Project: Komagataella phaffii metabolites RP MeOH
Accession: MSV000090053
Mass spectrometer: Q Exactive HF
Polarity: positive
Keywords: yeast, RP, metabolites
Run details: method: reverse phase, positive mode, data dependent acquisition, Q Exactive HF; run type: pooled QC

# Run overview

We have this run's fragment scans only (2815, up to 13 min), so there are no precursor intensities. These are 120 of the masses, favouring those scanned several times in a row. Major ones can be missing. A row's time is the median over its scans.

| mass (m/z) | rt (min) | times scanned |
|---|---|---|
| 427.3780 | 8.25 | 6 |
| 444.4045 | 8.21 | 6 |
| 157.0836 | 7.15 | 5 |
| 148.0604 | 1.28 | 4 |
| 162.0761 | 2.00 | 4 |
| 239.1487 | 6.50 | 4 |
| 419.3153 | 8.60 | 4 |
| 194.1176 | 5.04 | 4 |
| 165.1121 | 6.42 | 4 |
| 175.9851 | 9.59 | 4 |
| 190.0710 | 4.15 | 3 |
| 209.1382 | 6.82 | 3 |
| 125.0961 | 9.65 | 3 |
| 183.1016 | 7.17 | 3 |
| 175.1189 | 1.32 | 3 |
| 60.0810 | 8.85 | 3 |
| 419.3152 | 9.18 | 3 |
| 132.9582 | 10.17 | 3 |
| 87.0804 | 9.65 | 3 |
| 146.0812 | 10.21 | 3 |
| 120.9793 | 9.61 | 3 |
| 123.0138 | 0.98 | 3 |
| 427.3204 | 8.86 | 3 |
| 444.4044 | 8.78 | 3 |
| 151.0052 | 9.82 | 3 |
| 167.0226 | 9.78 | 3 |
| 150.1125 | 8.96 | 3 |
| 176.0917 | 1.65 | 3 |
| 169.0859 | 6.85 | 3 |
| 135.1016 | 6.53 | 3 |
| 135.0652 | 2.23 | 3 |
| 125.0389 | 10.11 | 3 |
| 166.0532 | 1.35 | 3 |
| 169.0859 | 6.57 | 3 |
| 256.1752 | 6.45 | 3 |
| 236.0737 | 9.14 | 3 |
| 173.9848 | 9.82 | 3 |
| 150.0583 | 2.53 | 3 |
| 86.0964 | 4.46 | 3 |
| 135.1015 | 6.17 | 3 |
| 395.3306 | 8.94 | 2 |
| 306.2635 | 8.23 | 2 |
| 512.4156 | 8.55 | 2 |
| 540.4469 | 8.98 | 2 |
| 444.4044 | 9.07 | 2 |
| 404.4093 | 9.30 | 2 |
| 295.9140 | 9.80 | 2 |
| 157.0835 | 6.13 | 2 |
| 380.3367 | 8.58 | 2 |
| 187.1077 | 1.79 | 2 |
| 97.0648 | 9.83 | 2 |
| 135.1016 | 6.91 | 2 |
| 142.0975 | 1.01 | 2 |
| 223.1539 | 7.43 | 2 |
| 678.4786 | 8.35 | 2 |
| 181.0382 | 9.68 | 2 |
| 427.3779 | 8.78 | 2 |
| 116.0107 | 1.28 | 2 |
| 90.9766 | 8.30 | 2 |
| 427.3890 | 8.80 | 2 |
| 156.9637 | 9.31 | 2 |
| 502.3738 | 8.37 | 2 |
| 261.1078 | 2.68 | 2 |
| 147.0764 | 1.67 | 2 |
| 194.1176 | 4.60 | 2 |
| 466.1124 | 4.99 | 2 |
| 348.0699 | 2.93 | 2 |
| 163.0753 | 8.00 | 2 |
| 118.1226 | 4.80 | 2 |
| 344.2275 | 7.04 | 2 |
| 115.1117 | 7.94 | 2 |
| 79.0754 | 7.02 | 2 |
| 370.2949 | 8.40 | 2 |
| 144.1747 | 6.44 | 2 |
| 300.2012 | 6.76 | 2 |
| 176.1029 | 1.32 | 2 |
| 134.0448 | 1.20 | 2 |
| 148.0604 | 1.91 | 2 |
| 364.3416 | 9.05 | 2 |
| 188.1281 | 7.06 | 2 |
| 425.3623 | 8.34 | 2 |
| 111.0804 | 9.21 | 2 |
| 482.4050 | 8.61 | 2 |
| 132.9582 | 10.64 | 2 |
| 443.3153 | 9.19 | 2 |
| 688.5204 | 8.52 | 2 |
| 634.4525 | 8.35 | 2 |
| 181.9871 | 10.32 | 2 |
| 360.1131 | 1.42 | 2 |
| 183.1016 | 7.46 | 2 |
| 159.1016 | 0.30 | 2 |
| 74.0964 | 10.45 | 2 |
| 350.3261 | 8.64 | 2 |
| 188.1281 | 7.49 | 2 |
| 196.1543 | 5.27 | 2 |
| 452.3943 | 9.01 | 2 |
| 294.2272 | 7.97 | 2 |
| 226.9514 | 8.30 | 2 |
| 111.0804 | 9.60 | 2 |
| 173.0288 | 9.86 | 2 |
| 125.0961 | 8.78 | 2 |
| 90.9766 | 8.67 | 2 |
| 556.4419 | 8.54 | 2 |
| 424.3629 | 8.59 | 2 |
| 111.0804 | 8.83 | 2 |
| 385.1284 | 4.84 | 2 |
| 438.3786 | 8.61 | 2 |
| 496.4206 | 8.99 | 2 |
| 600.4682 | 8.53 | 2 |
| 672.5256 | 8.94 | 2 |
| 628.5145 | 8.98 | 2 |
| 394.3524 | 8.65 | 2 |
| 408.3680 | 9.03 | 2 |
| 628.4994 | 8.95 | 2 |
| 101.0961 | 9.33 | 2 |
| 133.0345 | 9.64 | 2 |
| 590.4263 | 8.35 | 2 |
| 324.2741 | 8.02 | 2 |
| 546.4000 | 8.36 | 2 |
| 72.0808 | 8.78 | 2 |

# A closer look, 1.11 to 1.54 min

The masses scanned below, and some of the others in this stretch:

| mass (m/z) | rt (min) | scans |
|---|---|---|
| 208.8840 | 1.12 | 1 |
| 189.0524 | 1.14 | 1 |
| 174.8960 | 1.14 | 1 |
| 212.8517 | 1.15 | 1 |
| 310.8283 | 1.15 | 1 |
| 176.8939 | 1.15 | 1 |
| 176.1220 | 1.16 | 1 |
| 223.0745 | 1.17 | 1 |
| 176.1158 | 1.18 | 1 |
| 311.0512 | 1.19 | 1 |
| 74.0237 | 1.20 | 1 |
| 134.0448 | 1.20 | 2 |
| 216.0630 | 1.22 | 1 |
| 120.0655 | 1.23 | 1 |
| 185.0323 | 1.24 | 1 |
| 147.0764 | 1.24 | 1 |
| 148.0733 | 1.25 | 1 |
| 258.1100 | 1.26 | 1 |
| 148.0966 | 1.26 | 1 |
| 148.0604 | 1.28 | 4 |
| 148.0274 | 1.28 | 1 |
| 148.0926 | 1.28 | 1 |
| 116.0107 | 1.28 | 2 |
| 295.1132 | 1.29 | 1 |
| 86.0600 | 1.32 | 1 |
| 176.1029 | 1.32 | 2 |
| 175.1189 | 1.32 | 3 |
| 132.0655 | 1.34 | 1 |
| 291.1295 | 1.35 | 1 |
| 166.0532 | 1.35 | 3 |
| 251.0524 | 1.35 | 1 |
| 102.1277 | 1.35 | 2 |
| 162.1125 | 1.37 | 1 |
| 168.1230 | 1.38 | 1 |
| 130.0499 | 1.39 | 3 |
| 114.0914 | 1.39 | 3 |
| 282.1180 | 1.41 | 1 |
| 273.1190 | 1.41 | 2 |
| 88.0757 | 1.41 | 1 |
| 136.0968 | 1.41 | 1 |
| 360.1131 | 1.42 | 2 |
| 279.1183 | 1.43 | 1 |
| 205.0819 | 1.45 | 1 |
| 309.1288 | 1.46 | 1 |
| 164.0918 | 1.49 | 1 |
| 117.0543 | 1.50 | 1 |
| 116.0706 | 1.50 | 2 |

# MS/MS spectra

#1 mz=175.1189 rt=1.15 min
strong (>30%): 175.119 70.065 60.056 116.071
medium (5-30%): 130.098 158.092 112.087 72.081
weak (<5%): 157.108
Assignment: Level 2: Arginine | C6H14N4O2 | [M+H]+ | N=C(N)NCCCC(N)C(=O)O. Belongs to Carboxylic acids and derivatives.

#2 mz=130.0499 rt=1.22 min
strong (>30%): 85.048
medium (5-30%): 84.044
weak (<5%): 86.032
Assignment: Precursor loses CH2O2 to 84.044. The ion is C5H8NO3+. Some main peaks are unassigned, so the spectrum may be mixed.

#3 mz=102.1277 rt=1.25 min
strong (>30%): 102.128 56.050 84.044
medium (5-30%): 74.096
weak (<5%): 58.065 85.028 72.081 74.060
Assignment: Precursor loses C2H4 to 74.096. The ion is C6H16N+.

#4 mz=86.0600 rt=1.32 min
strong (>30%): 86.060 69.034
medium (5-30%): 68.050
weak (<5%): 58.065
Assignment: Precursor loses NH3 to 69.034, H2O to 68.050. Tentatively 2-Pyrrolidinone, OC1=NCCC1 or a related isomer (C4H7NO, [M+H]+). Confidence 0.67.
Possible structures (probability):
  2-Pyrrolidinone, OC1=NCCC1 as [M+H]+: 0.33
  gamma-Aminobutyric acid, NCCCC(=O)O as [M+H-H2O]+: 0.05
  not listed: 0.62

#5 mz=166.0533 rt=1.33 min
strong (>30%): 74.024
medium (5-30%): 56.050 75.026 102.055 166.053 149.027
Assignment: Putatively Methionine sulfoxide (C5H11NO3S, [M+H]+): CS(=O)CCC(N)C(=O)O Regioisomers cannot be ruled out by MS2. Class: Carboxylic acids and derivatives.

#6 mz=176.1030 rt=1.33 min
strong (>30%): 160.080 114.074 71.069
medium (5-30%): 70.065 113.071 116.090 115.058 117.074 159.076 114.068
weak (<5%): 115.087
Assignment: Likely Citrulline, NC(=O)NCCCC(N)C(=O)O (C6H13N3O3, [M+H]+). Some main peaks are unassigned, so the spectrum may be mixed.

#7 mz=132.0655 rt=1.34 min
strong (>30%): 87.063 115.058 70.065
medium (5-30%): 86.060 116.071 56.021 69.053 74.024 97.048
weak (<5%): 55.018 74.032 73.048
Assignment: Precursor loses CH2O2 to 86.060. Ion C5H10NO3+, likely [M+H]+ of C5H9NO3; structure open. Some main peaks are unassigned, so the spectrum may be mixed.

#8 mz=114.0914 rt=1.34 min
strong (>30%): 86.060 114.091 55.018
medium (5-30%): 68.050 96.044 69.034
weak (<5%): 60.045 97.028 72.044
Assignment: The ion is C6H12NO+. Confidence 1.00. Likely class: Pyrrolidines.

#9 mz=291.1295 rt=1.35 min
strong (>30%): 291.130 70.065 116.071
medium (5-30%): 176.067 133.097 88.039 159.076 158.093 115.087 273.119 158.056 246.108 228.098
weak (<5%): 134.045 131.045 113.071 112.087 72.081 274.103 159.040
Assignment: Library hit: Argininosuccinic acid; C10H18N4O6; [M+H]+; N=C(NCCCC(N)C(=O)O)NC(CC(=O)O)C(=O)O. (Carboxylic acids and derivatives)

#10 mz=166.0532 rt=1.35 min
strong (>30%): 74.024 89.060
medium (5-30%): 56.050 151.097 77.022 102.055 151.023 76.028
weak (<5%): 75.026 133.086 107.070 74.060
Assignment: Likely Methionine sulfoxide, C[S+]([O-])CCC(N)C(=O)O (C5H11NO3S, [M+H]+). Confidence 0.76. Likely class: Carboxylic acids and derivatives.
Possible structures for C5H11NO3S [M+H]+ (probability):
  Methionine sulfoxide, C[S+]([O-])CCC(N)C(=O)O: 0.76
  not listed: 0.24

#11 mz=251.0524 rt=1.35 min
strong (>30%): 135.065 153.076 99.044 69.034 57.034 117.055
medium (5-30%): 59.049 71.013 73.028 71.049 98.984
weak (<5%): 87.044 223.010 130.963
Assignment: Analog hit: Sorbitol-6-phosphate | O=P(O)(O)OCC(O)C(O)C(O)C(O)CO | [M+H]+ | delta -12.0000 | -C. That gives C5H16O9P+. The link is tentative.

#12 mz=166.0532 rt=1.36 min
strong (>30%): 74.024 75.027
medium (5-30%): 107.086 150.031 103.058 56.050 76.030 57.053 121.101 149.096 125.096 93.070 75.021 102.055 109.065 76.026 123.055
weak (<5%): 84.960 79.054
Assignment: Likely Methionine sulfoxide, C[S+]([O-])CCC(N)C(=O)O (C5H11NO3S, [M+H]+). A better scan would help confirm this. Confidence 0.73.
Possible structures for C5H11NO3S [M+H]+ (probability):
  Methionine sulfoxide, C[S+]([O-])CCC(N)C(=O)O: 0.73
  not listed: 0.27

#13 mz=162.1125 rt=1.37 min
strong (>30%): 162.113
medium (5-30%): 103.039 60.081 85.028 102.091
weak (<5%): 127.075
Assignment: The ion is C7H16NO3+. Confidence 1.00.

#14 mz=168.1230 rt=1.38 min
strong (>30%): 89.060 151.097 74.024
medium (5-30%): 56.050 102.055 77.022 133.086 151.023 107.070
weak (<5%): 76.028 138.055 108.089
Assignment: The ion is C6H18NO4+. Confidence 0.99. Likely class: Organooxygen compounds.

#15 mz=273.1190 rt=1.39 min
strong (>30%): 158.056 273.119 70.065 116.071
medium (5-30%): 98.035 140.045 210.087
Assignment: Elutes with scan 9, and the two masses fit one molecule, C10H18N4O6, as [M+H]+ there and [M+H-H2O]+ here. The ion is then C10H17N4O5+.

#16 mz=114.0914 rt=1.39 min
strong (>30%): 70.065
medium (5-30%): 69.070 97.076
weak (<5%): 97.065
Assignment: Ion C6H12NO+, likely [M+H]+ of C6H11NO; structure open. Confidence 1.00.

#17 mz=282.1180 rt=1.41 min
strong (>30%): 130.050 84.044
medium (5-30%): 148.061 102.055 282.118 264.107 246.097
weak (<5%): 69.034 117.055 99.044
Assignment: Ion C10H20NO8+, likely [M+H]+ of C10H19NO8; structure open. Confidence 0.98. Likely class: Carboxylic acids and derivatives.
Possible structures for C10H19NO8 [M+H]+ (probability):
  NC(CCC(=O)OCC(O)C(O)C(O)CO)C(=O)O (in silico): 0.13
  NC(CCC(=O)O)C(=O)OCC(O)C(O)C(O)CO (in silico): 0.04
  not listed: 0.83

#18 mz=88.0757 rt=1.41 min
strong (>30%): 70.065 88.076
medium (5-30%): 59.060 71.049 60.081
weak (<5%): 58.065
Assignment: Best ion formula, uncertain: C4H10NO+. Possibly formed in the source. Confidence 0.90.

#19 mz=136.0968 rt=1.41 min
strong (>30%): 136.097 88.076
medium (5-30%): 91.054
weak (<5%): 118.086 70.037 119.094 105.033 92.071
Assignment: Ion C5H14NO3+, likely [M+H]+ of C5H13NO3; structure open. Confidence 0.74.

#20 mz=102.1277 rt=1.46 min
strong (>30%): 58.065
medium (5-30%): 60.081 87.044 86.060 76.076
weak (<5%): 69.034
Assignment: The ion is C6H16N+. Confidence 0.97.

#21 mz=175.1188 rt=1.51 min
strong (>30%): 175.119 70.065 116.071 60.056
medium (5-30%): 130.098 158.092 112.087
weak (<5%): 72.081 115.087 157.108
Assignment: Level 2: Arginine | C6H14N4O2 | [M+H]+ | N=C(N)NCCCC(N)C(=O)O. Compound class: Carboxylic acids and derivatives.

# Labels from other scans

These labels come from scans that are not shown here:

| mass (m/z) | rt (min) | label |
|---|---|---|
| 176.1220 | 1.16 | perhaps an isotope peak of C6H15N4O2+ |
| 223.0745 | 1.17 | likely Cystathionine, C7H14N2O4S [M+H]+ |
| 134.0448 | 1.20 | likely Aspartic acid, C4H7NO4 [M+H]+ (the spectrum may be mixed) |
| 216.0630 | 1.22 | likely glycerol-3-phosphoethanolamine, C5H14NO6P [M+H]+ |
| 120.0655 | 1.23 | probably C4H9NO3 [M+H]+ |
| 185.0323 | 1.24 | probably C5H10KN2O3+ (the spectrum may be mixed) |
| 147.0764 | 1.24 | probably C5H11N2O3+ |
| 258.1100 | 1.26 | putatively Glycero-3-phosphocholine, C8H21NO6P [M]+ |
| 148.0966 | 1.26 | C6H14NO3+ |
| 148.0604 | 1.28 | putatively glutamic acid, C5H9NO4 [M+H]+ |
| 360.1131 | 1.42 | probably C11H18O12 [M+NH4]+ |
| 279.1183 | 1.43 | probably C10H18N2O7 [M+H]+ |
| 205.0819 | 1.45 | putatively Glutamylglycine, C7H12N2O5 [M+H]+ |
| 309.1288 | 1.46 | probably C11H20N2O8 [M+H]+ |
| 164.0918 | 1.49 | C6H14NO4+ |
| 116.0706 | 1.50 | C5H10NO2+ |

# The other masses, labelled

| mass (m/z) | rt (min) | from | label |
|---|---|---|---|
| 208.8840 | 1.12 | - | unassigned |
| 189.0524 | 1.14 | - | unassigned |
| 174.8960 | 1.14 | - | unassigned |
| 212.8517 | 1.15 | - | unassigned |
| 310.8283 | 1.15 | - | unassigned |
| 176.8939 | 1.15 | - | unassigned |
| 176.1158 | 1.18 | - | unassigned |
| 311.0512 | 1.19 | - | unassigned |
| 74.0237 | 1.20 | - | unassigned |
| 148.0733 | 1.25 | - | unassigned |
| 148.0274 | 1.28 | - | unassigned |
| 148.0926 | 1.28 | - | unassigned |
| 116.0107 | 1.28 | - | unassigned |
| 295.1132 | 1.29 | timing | probably [2M+H]+ of the molecule that gives 148.0604 (putatively glutamic acid) |
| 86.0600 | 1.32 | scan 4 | tentatively 2-Pyrrolidinone or an isomer, C4H7NO [M+H]+ |
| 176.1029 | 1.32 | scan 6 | likely Citrulline, C6H13N3O3 [M+H]+ (the spectrum may be mixed) |
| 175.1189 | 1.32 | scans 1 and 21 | putatively Arginine, C6H14N4O2 [M+H]+ |
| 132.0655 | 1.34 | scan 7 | probably C5H9NO3 [M+H]+ (the spectrum may be mixed) |
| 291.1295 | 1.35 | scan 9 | putatively Argininosuccinic acid, C10H18N4O6 [M+H]+ |
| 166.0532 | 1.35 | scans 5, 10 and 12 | putatively Methionine sulfoxide, C5H11NO3S [M+H]+ |
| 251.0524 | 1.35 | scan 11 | C5H16O9P+ |
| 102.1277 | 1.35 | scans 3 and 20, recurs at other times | probably C6H16N+ (perhaps background, or a peak's tail) |
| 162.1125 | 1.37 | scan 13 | C7H16NO3+ |
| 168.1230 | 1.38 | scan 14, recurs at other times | C6H18NO4+ (perhaps background, or a peak's tail) |
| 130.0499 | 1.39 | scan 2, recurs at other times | probably C5H8NO3+ (the spectrum may be mixed) (perhaps background, or a peak's tail) |
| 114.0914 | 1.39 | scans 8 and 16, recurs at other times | probably C6H11NO [M+H]+ (perhaps background, or a peak's tail) |
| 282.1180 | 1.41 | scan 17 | probably C10H19NO8 [M+H]+ |
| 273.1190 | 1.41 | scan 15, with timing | probably [M+H-H2O]+ of the molecule that gives 291.1295 (putatively Argininosuccinic acid) |
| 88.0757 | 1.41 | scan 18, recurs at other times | tentatively C4H10NO+ (perhaps background, or a peak's tail) |
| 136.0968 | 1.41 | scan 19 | probably C5H13NO3 [M+H]+ |
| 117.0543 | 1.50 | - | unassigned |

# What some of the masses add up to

- At 1.28 min, 2 masses probably come from one molecule, putatively glutamic acid (C5H9NO4): 148.0604 [M+H]+ and 295.1132 [2M+H]+.
- At 1.35 min, 2 masses probably come from one molecule, putatively Argininosuccinic acid (C10H18N4O6): 291.1295 [M+H]+ and 273.1190 [M+H-H2O]+.